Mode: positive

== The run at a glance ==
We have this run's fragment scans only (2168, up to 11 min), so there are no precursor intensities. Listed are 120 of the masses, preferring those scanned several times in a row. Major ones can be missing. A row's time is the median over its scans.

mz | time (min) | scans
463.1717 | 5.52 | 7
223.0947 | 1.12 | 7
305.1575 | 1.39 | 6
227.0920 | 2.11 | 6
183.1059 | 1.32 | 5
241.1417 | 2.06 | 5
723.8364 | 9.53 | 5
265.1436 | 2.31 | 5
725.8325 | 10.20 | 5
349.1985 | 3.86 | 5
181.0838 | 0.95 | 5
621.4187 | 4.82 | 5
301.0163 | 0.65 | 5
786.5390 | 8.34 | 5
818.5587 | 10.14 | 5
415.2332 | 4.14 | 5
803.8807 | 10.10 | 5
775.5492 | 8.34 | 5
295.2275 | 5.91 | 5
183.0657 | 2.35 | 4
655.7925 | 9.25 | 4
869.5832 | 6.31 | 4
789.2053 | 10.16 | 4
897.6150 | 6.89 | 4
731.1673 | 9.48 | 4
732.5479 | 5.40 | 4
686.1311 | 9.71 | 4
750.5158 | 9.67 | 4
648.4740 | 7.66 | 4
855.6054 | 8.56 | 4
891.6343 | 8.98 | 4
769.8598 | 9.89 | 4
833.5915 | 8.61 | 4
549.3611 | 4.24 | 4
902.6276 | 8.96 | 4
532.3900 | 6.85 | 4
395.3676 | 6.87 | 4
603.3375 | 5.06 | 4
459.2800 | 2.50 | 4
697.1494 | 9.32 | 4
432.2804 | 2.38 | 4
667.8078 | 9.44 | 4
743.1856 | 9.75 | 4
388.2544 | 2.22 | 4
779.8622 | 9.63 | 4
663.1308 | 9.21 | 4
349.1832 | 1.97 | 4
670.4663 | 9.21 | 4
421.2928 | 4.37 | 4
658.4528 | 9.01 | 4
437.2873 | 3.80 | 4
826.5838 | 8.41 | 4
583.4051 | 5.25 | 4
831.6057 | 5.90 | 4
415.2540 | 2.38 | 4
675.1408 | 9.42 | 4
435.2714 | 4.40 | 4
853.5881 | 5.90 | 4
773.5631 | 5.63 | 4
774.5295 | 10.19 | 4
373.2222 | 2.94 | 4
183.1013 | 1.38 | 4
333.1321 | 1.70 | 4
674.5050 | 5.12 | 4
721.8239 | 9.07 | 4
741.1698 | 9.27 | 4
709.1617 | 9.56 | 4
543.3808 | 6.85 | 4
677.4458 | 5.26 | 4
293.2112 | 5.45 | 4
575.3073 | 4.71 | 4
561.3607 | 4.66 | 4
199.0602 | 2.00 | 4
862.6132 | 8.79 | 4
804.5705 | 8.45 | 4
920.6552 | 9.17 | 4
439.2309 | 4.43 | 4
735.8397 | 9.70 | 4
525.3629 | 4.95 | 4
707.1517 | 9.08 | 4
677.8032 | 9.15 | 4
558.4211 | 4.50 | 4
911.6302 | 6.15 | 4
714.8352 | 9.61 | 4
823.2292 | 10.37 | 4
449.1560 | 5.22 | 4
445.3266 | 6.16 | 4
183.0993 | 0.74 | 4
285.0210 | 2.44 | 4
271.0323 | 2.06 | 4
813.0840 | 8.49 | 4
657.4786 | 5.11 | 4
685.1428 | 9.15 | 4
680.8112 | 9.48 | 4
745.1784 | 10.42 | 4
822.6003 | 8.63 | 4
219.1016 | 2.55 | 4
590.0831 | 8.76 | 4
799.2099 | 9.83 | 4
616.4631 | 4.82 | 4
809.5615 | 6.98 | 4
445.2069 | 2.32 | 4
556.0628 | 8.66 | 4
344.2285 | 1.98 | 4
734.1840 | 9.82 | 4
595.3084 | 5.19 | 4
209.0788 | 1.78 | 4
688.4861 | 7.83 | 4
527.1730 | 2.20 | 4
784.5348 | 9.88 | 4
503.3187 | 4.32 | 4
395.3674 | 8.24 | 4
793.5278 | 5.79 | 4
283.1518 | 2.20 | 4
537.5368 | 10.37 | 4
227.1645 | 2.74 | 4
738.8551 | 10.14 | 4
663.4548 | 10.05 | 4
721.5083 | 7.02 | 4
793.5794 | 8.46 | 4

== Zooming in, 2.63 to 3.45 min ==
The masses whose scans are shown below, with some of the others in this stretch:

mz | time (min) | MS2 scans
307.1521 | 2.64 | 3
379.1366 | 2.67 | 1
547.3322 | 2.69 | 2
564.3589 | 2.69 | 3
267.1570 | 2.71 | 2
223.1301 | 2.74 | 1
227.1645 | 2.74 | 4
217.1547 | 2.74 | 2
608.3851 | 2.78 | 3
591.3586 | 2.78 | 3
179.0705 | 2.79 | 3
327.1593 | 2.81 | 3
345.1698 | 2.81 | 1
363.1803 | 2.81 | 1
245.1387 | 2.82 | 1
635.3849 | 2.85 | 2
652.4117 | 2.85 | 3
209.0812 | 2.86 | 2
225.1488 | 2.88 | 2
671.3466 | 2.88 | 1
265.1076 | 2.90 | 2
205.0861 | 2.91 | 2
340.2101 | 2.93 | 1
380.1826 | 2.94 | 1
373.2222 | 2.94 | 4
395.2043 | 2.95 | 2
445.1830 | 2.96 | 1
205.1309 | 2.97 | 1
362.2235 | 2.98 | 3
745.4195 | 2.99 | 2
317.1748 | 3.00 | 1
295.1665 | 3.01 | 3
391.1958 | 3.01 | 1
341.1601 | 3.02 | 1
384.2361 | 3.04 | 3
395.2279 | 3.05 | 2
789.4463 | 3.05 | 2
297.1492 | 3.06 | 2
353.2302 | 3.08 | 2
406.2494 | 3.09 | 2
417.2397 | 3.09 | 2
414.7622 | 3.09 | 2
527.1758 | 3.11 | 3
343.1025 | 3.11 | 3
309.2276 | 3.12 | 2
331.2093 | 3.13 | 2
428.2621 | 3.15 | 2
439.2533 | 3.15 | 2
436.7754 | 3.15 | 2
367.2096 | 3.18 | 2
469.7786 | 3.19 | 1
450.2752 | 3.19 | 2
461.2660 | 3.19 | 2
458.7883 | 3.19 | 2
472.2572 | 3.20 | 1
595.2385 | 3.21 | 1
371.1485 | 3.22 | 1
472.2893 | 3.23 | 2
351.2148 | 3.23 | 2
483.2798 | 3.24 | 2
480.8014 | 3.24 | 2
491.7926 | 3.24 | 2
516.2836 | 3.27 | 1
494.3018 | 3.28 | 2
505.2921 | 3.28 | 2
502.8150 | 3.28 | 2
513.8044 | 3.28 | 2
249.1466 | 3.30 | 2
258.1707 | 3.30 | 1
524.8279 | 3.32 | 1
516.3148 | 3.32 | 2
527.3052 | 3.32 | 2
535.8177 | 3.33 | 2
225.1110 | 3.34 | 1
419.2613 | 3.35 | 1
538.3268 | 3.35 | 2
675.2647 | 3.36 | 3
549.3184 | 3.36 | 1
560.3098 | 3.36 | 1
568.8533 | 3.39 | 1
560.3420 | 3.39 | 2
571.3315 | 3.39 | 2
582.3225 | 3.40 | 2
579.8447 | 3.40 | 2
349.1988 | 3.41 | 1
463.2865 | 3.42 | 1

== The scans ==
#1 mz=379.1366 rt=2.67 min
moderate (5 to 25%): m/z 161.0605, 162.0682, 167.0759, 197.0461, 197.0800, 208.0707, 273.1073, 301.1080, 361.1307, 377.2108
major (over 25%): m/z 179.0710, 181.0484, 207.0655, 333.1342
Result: Tentative composition C17H24NaO8+.
Peak formulas, by exact mass:
162.0682 = C10H10O2+•
181.0484 = C9H9O4+
197.0800 = C10H13O4+
207.0655 = C11H11O4+

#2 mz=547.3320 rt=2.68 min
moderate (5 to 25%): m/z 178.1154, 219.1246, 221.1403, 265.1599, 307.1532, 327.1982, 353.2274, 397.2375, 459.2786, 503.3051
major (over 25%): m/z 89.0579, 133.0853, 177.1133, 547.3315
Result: Ion formula C24H51O13+; adduct and structure open. A better scan would help confirm this.

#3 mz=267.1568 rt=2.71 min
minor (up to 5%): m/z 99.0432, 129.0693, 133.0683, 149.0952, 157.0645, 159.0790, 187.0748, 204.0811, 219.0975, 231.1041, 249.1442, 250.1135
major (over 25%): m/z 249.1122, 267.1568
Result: Tentative composition C13H24NaO4+. A better scan would help confirm this.

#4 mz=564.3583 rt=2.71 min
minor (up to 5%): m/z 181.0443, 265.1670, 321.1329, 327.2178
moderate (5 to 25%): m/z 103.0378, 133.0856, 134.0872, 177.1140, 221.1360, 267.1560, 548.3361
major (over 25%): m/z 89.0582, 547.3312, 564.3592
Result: [M+NH4]+ of C24H50O13, probably dodecaethylene glycol, OCCOCCOCCOCCOCCOCCOCCOCCOCCOCCOCCOCCO. A better scan would help confirm this.
Ranked candidates for C24H50O13 [M+NH4]+:
dodecaethylene glycol, OCCOCCOCCOCCOCCOCCOCCOCCOCCOCCOCCOCCO, p=78%
COC(COCCOCCOCCOCCOCCOCCOCCOCCOCCOCCO)OC, p=4%
none of these, p=18%
Peak formulas, by exact mass:
103.0378 = C4H7O3+
133.0856 = C6H13O3+ from *CCOCCOCCO
177.1140 = C11H15NO+•
547.3312 = C24H51O13+ (loss of NH3)
564.3592 = C24H54NO13+ precursor

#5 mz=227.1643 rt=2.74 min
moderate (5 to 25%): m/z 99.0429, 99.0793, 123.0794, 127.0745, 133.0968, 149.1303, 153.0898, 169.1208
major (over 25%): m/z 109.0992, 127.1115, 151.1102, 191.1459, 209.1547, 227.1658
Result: Ion formula C13H23O3+; adduct and structure open. A better scan would help confirm this.

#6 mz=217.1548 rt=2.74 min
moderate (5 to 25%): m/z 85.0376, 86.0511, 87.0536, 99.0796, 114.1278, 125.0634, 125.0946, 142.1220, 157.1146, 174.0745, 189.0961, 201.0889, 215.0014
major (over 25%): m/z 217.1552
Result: Tentative composition C10H21N2O3+. A better scan would help confirm this.

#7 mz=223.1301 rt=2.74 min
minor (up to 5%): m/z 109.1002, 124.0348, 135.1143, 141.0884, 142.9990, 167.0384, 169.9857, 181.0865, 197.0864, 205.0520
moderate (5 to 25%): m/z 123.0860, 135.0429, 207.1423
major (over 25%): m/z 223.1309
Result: Tentative composition C11H20NaO3+. A better scan would help confirm this.

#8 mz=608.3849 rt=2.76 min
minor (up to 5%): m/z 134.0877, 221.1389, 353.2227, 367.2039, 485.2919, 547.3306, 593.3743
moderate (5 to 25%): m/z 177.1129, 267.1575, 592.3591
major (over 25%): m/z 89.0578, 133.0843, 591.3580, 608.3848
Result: Ion formula C26H58NO14+; adduct and structure open. A better scan would help confirm this.

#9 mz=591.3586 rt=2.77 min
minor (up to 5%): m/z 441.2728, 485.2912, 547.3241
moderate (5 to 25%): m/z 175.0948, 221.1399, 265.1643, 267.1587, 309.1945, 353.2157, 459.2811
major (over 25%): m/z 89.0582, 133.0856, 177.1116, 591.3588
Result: C26H54O14, seen as [M+H]+; assigned to HO-PEG13-OH, OCCOCCOCCOCCOCCOCCOCCOCCOCCOCCOCCOCCOCCO. Class: Organooxygen compounds.
Ranked candidates for C26H54O14 [M+H]+:
HO-PEG13-OH, OCCOCCOCCOCCOCCOCCOCCOCCOCCOCCOCCOCCOCCO, p=90%
none of these, p=10%
Peak formulas, by exact mass:
133.0856 = C6H13O3+ from *CCOCCOCCO
177.1116 = C8H17O4+ from *CCOCCOCCOCCO
265.1643 = C12H25O6+ from *CCOCCOCCOCCOCCOCCO
267.1587 = C15H23O4+
353.2157 = C16H33O8+ from *CCOCCOCCOCCOCCOCCOCCOCCO
459.2811 = C20H43O11+ from *OCCOCCOCCOCCOCCOCCOCCOCCOCCOCCO
591.3588 = C26H55O14+ precursor

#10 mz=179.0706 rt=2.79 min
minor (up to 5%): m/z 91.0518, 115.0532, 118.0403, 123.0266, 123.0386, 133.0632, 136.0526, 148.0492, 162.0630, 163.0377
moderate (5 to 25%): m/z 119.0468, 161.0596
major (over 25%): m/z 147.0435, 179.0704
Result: [M+H]+ of C10H10O3; best candidate, uncertain: Coniferyl aldehyde, COc1cc(C=CC=O)ccc1O. A better scan would help confirm this.
Ranked candidates for C10H10O3 [M+H]+:
Coniferyl aldehyde, COc1cc(C=CC=O)ccc1O, p=65%
3-(3-hydroxy-4-methoxyphenyl)prop-2-enal, COc1ccc(C=CC=O)cc1O, p=4%
none of these, p=31%
Peak formulas, by exact mass:
147.0435 = C9H7O2+ (loss of CH4O)
161.0596 = C10H9O2+ (loss of H2O)
179.0704 = C10H11O3+ precursor

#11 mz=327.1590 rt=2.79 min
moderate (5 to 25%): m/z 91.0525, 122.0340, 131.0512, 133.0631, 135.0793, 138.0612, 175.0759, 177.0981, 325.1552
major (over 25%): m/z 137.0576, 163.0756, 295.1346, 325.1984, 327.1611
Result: Ion formula C20H23O4+; adduct and structure open. A better scan would help confirm this. Some main peaks are unassigned, so the spectrum may be mixed.

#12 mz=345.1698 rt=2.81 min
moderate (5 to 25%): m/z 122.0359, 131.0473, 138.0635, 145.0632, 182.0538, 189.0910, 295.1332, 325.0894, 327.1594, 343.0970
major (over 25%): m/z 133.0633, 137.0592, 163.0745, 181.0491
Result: Ion formula C20H25O5+; adduct and structure open. Class: Dibenzylbutane lignans.
Peak formulas, by exact mass:
137.0592 = C8H9O2+
163.0745 = C10H11O2+
181.0491 = C9H9O4+
189.0910 = C12H13O2+
295.1332 = C19H19O3+
327.1594 = C20H23O4+ (loss of H2O)

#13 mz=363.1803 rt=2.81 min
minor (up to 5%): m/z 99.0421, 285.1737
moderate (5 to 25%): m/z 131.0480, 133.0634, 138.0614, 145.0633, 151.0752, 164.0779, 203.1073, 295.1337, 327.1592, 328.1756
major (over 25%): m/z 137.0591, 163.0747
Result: [M+H]+ of C20H26O6, probably Secoisolariciresinol, COc1cc(CC(CO)C(CO)Cc2ccc(O)c(OC)c2)ccc1O. Class: Dibenzylbutane lignans.
Ranked candidates for C20H26O6 [M+H]+:
Secoisolariciresinol, COc1cc(CC(CO)C(CO)Cc2ccc(O)c(OC)c2)ccc1O, p=87%
none of these, p=13%
Peak formulas, by exact mass:
131.0480 = C9H7O+
137.0591 = C8H9O2+ from *Cc1ccc(O)c(OC)c1
151.0752 = C9H11O2+
163.0747 = C10H11O2+
295.1337 = C19H19O3+
327.1592 = C20H23O4+ (loss of 2 H2O)

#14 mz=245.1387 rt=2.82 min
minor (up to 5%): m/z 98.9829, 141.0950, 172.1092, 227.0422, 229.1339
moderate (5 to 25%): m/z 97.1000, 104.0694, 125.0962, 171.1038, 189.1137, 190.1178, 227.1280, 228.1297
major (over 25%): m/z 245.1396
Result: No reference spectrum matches. Tentative formulas, best first: C13H17N4O+ 0.10. Mass differences fit H2O to 227.1280. Low-mass fragments fit 125.0962 C8H13O+.

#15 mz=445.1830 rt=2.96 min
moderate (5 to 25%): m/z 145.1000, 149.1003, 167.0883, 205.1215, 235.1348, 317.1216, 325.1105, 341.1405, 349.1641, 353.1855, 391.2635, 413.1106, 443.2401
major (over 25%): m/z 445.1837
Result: Tentative composition C22H30NaO8+. This ion alone may not settle the call.

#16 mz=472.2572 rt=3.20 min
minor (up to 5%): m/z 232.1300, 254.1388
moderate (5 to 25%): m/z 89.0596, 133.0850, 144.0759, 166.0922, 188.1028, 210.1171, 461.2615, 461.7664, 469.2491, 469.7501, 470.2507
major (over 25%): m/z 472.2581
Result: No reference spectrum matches. Formula: undetermined. Low-mass fragments fit 144.0759 C5H10N3O2+, 89.0596 C4H9O2+. Commonly read as 89.0596 (polyethylene glycol unit), though other structures fit.

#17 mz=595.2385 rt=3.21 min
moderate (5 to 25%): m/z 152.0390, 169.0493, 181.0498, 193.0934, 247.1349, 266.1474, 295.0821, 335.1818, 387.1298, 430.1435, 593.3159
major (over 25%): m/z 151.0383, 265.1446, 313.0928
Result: Likely formula C29H38O13 ([M+H]+, ion C29H39O13+).
Ranked candidates for C29H38O13 [M+H]+:
COc1cc(C(=O)OCC2OC(OC3CC4(C)COC(C)(C3)C4(O)C=CC(C)=CC(=O)O)C(O)C(O)C2O)ccc1O, p=32%
none of these, p=68%
Peak formulas, by exact mass:
151.0383 = C8H7O3+
169.0493 = C8H9O4+
181.0498 = C9H9O4+
295.0821 = C14H15O7+

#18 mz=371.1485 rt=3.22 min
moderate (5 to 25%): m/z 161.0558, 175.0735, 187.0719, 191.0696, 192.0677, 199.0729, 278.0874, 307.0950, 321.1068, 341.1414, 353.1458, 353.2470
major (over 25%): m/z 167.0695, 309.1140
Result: Tentative composition C21H23O6+.

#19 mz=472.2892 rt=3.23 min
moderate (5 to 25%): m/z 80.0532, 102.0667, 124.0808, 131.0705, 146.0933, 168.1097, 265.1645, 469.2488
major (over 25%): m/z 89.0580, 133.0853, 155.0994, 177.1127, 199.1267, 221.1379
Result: Tentative composition C24H42NO8+. A better scan would help confirm this.
Peak formulas, by exact mass:
131.0705 = C6H11O3+
133.0853 = C6H13O3+
177.1127 = C8H17O4+
221.1379 = C10H21O5+
265.1645 = C12H25O6+

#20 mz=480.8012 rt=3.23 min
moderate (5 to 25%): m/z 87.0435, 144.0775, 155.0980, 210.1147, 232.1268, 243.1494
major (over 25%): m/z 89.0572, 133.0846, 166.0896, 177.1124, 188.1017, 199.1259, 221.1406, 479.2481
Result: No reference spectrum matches. Formula: undetermined. Low-mass fragments fit 87.0435 C4H7O2+.

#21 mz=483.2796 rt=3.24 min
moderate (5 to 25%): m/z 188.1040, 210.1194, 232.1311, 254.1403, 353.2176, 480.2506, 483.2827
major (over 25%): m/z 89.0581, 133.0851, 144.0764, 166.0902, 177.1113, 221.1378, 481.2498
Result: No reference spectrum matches. Formula: undetermined. Low-mass fragments fit 144.0764 C5H10N3O2+.

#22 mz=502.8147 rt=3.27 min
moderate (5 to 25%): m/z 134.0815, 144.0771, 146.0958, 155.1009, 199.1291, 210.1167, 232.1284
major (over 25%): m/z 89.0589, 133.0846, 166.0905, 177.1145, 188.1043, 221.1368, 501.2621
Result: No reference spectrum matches. Formula: undetermined. Low-mass fragments fit 146.0958 C10H12N+, 134.0815 C5H12NO3+, 89.0589 C4H9O2+. Commonly read as 89.0589 (polyethylene glycol unit), though other structures fit.

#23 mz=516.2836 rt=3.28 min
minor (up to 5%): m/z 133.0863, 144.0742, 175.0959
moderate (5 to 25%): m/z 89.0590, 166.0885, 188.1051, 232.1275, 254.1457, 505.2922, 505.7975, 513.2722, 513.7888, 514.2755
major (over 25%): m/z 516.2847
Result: Tentative composition C22H46NO10S+. A better scan would help confirm this.

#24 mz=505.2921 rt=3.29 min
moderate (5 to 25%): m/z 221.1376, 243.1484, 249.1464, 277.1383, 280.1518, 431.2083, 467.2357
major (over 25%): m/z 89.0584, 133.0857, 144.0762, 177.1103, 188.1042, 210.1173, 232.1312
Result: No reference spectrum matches. Formula: undetermined. Low-mass fragments fit 144.0762 C5H10N3O2+, 133.0857 C6H13O3+. Commonly read as 133.0857 (polyethylene glycol unit), though other structures fit.

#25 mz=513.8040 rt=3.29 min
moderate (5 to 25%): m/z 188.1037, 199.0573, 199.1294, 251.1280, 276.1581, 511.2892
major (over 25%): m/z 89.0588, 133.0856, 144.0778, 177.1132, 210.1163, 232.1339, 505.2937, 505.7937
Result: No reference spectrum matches. Formula: undetermined. Low-mass fragments fit 133.0856 C6H13O3+, 89.0588 C4H9O2+. Commonly read as 133.0856 (polyethylene glycol unit), 89.0588 (polyethylene glycol unit), though other structures fit.

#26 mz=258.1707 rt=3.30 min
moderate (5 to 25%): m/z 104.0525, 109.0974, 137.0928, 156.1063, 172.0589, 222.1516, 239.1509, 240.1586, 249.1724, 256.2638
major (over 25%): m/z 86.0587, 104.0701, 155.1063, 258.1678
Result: Tentative composition C13H24NO4+.
Peak formulas, by exact mass:
104.0701 = C4H10NO2+
155.1063 = C9H15O2+
239.1509 = C13H21NO3+•
240.1586 = C13H22NO3+ (loss of H2O)
258.1678 = C13H24NO4+ precursor

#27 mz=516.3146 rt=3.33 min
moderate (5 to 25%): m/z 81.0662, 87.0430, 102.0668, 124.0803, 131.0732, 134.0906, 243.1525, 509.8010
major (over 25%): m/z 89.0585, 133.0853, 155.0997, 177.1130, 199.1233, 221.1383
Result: Tentative composition C26H46NO9+. A better scan would help confirm this.

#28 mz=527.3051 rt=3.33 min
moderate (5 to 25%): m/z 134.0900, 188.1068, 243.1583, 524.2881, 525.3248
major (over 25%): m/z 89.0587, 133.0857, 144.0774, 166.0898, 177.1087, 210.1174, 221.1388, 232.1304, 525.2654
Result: Tentative composition C24H47O12+. A better scan would help confirm this.

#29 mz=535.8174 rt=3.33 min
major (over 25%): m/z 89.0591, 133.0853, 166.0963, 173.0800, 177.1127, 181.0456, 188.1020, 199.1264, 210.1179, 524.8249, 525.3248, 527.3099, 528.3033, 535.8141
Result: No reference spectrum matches. Formula: undetermined. Low-mass fragments fit 89.0591 C4H9O2+. Commonly read as 89.0591 (polyethylene glycol unit), though other structures fit.

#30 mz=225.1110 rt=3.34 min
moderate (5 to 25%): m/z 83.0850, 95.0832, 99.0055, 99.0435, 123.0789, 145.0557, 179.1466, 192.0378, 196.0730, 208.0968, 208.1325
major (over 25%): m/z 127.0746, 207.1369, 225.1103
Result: Tentative composition C12H17O4+. A better scan would help confirm this.

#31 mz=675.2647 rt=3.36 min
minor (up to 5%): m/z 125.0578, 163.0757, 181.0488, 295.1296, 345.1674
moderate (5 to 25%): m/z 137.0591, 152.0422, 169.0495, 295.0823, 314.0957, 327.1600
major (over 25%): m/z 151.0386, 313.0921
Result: [M+H]+ of C34H42O14; a weak lead is COc1cc(CC(CO)C(CO)Cc2ccc(OC3OC(COC(=O)c4ccc(O)c(OC)c4)C(O)C(O)C3O)c(OC)c2)ccc1O or something close to it. Class: Lignan glycosides.
Ranked candidates for C34H42O14 [M+H]+:
COc1cc(CC(CO)C(CO)Cc2ccc(OC3OC(COC(=O)c4ccc(O)c(OC)c4)C(O)C(O)C3O)c(OC)c2)ccc1O, p=41%
none of these, p=59%
Peak formulas, by exact mass:
137.0591 = C8H9O2+
151.0386 = C8H7O3+
169.0495 = C8H9O4+
313.0921 = C14H17O8+
327.1600 = C20H23O4+

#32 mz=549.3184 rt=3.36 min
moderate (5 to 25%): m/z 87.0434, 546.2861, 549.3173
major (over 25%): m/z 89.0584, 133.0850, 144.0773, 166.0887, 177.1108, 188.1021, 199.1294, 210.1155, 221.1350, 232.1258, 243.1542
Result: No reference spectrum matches. Formula: undetermined. Low-mass fragments fit 87.0434 C4H7O2+.

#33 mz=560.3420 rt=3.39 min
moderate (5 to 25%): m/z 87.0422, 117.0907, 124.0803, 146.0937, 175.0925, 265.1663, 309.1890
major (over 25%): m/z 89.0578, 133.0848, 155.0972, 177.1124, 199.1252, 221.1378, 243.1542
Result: Tentative composition C28H50NO10+. A better scan would help confirm this.

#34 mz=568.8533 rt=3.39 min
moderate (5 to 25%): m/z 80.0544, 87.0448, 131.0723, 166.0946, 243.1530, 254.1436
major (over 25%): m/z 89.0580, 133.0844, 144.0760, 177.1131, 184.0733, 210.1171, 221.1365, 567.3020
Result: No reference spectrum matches. Formula: undetermined. Low-mass fragments fit 144.0760 C5H10N3O2+.

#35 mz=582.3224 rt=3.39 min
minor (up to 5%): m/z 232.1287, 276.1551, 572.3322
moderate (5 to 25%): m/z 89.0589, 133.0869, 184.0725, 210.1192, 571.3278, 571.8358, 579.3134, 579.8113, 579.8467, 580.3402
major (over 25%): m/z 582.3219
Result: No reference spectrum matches. Formula: undetermined. Low-mass fragments fit 89.0589 C4H9O2+. Commonly read as 89.0589 (polyethylene glycol unit), though other structures fit.

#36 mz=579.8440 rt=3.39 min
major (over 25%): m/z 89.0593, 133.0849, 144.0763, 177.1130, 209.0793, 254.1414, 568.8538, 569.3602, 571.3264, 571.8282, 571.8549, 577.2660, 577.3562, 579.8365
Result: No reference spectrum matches. Formula: undetermined. Low-mass fragments fit 144.0763 C5H10N3O2+, 89.0593 C4H9O2+. Commonly read as 89.0593 (polyethylene glycol unit), though other structures fit.

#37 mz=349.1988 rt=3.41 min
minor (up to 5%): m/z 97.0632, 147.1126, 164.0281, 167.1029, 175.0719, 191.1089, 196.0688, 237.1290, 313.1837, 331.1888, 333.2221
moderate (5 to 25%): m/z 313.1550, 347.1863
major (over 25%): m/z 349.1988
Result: Tentative composition C18H30NaO5+. The call may need more than this one scan.

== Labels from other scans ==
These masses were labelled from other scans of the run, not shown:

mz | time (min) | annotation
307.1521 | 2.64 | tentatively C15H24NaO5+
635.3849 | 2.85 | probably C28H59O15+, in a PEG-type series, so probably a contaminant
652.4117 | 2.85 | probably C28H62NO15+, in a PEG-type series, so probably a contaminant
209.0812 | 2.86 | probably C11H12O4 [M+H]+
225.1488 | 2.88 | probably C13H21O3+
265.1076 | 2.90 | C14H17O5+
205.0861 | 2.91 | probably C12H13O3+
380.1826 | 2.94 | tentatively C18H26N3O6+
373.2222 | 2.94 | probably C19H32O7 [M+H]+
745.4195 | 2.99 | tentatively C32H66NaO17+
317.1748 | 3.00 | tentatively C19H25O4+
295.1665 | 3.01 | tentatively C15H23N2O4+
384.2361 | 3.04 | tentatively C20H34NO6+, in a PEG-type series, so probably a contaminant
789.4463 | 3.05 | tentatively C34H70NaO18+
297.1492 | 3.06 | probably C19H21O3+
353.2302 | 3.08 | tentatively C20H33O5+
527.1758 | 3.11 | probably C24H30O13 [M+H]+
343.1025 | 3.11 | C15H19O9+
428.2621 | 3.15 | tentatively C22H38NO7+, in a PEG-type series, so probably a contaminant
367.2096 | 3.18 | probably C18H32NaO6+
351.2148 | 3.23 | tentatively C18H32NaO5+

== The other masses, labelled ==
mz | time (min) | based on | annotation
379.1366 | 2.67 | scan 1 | tentatively C17H24NaO8+
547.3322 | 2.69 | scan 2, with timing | probably [M+H]+ of the molecule that gives 564.3589 (likely dodecaethylene glycol), usually a lab contaminant
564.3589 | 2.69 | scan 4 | likely dodecaethylene glycol, C24H50O13 [M+NH4]+, usually a lab contaminant
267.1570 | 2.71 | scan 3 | tentatively C13H24NaO4+
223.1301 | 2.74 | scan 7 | tentatively C11H20NaO3+
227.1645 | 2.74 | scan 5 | probably C13H23O3+
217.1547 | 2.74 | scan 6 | tentatively C10H21N2O3+
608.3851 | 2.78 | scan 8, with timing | probably [M+NH4]+ of the molecule that gives 591.3586 (HO-PEG13-OH), usually a lab contaminant
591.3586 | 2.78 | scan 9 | HO-PEG13-OH, C26H54O14 [M+H]+, usually a lab contaminant
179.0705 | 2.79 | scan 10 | tentatively Coniferyl aldehyde, C10H10O3 [M+H]+
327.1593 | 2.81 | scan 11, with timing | probably [M+H-2H2O]+ of the molecule that gives 363.1803 (likely Secoisolariciresinol)
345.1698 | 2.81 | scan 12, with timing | probably [M+H-H2O]+ of the molecule that gives 363.1803 (likely Secoisolariciresinol)
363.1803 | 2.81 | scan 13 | likely Secoisolariciresinol, C20H26O6 [M+H]+
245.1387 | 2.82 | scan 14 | unlabelled
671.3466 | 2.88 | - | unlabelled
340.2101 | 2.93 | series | likely a PEG-type polymer or detergent, one of a series with steps of C2H4O
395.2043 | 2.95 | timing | probably [M+Na]+ of the molecule that gives 373.2222 (C19H32O7)
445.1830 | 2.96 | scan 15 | tentatively C22H30NaO8+
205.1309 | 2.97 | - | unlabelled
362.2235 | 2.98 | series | likely a PEG-type polymer or detergent, one of a series with steps of C2H4O
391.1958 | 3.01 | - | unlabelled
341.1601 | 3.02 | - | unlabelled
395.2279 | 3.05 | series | likely a PEG-type polymer or detergent, one of a series with steps of C2H4O
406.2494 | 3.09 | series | likely a PEG-type polymer or detergent, one of a series with steps of C2H4O
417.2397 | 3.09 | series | likely a PEG-type polymer or detergent, one of a series with steps of C2H4O
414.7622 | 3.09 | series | likely a PEG-type polymer or detergent, one of a series with steps of C2H4O
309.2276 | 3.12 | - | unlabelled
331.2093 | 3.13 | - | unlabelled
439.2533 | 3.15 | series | likely a PEG-type polymer or detergent, one of a series with steps of C2H4O
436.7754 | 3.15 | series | likely a PEG-type polymer or detergent, one of a series with steps of C2H4O
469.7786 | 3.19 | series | likely a PEG-type polymer or detergent, one of a series with steps of C2H4O
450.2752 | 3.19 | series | likely a PEG-type polymer or detergent, one of a series with steps of C2H4O
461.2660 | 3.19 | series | likely a PEG-type polymer or detergent, one of a series with steps of C2H4O
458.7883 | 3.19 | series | likely a PEG-type polymer or detergent, one of a series with steps of C2H4O
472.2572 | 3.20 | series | likely a PEG-type polymer or detergent, one of a series with steps of C2H4O
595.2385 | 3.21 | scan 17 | probably C29H38O13 [M+H]+
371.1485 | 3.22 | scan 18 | tentatively C21H23O6+
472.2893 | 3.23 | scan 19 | tentatively C24H42NO8+, in a PEG-type series, so probably a contaminant
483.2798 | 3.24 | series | likely a PEG-type polymer or detergent, one of a series with steps of C2H4O
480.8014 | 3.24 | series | likely a PEG-type polymer or detergent, one of a series with steps of C2H4O
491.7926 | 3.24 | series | likely a PEG-type polymer or detergent, one of a series with steps of C2H4O
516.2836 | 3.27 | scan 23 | tentatively C22H46NO10S+, in a PEG-type series, so probably a contaminant
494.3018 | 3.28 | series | likely a PEG-type polymer or detergent, one of a series with steps of C2H4O
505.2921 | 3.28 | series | likely a PEG-type polymer or detergent, one of a series with steps of C2H4O
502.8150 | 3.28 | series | likely a PEG-type polymer or detergent, one of a series with steps of C2H4O
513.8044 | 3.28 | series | likely a PEG-type polymer or detergent, one of a series with steps of C2H4O
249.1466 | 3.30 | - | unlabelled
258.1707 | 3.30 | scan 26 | tentatively C13H24NO4+
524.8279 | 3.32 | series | likely a PEG-type polymer or detergent, one of a series with steps of C2H4O
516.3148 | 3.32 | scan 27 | tentatively C26H46NO9+, in a PEG-type series, so probably a contaminant
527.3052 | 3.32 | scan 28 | tentatively C24H47O12+, in a PEG-type series, so probably a contaminant
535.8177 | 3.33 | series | likely a PEG-type polymer or detergent, one of a series with steps of C2H4O
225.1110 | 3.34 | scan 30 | tentatively C12H17O4+
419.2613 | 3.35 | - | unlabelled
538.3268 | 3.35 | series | likely a PEG-type polymer or detergent, one of a series with steps of C2H4O
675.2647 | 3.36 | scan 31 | tentatively COc1cc(CC(CO)C(CO)Cc2ccc(OC3OC(COC(=O)c4ccc(O)c(OC)c4)C(O)C(O)C3O)c(OC)c2)ccc1O or an isomer, C34H42O14 [M+H]+
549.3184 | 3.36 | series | likely a PEG-type polymer or detergent, one of a series with steps of C2H4O
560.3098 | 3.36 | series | likely a PEG-type polymer or detergent, one of a series with steps of C2H4O
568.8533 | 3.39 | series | likely a PEG-type polymer or detergent, one of a series with steps of C2H4O
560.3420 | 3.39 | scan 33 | tentatively C28H50NO10+, in a PEG-type series, so probably a contaminant
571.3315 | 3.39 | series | likely a PEG-type polymer or detergent, one of a series with steps of C2H4O
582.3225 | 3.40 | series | likely a PEG-type polymer or detergent, one of a series with steps of C2H4O
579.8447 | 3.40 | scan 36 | unlabelled
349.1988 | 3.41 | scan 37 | tentatively C18H30NaO5+
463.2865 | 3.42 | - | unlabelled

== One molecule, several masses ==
- At 2.69 min, 2 masses probably come from one molecule, likely dodecaethylene glycol (C24H50O13), usually a lab contaminant: 564.3589 [M+NH4]+ and 547.3322 [M+H]+.
- At 2.78 min, 2 masses probably come from one molecule, HO-PEG13-OH (C26H54O14), usually a lab contaminant: 591.3586 [M+H]+ and 608.3851 [M+NH4]+.
- At 2.81 min, 3 masses probably come from one molecule, likely Secoisolariciresinol (C20H26O6): 363.1803 [M+H]+, 345.1698 [M+H-H2O]+ and 327.1593 [M+H-2H2O]+.
- At 2.94 min, 2 masses probably come from one molecule, C19H32O7: 373.2222 [M+H]+ and 395.2043 [M+Na]+.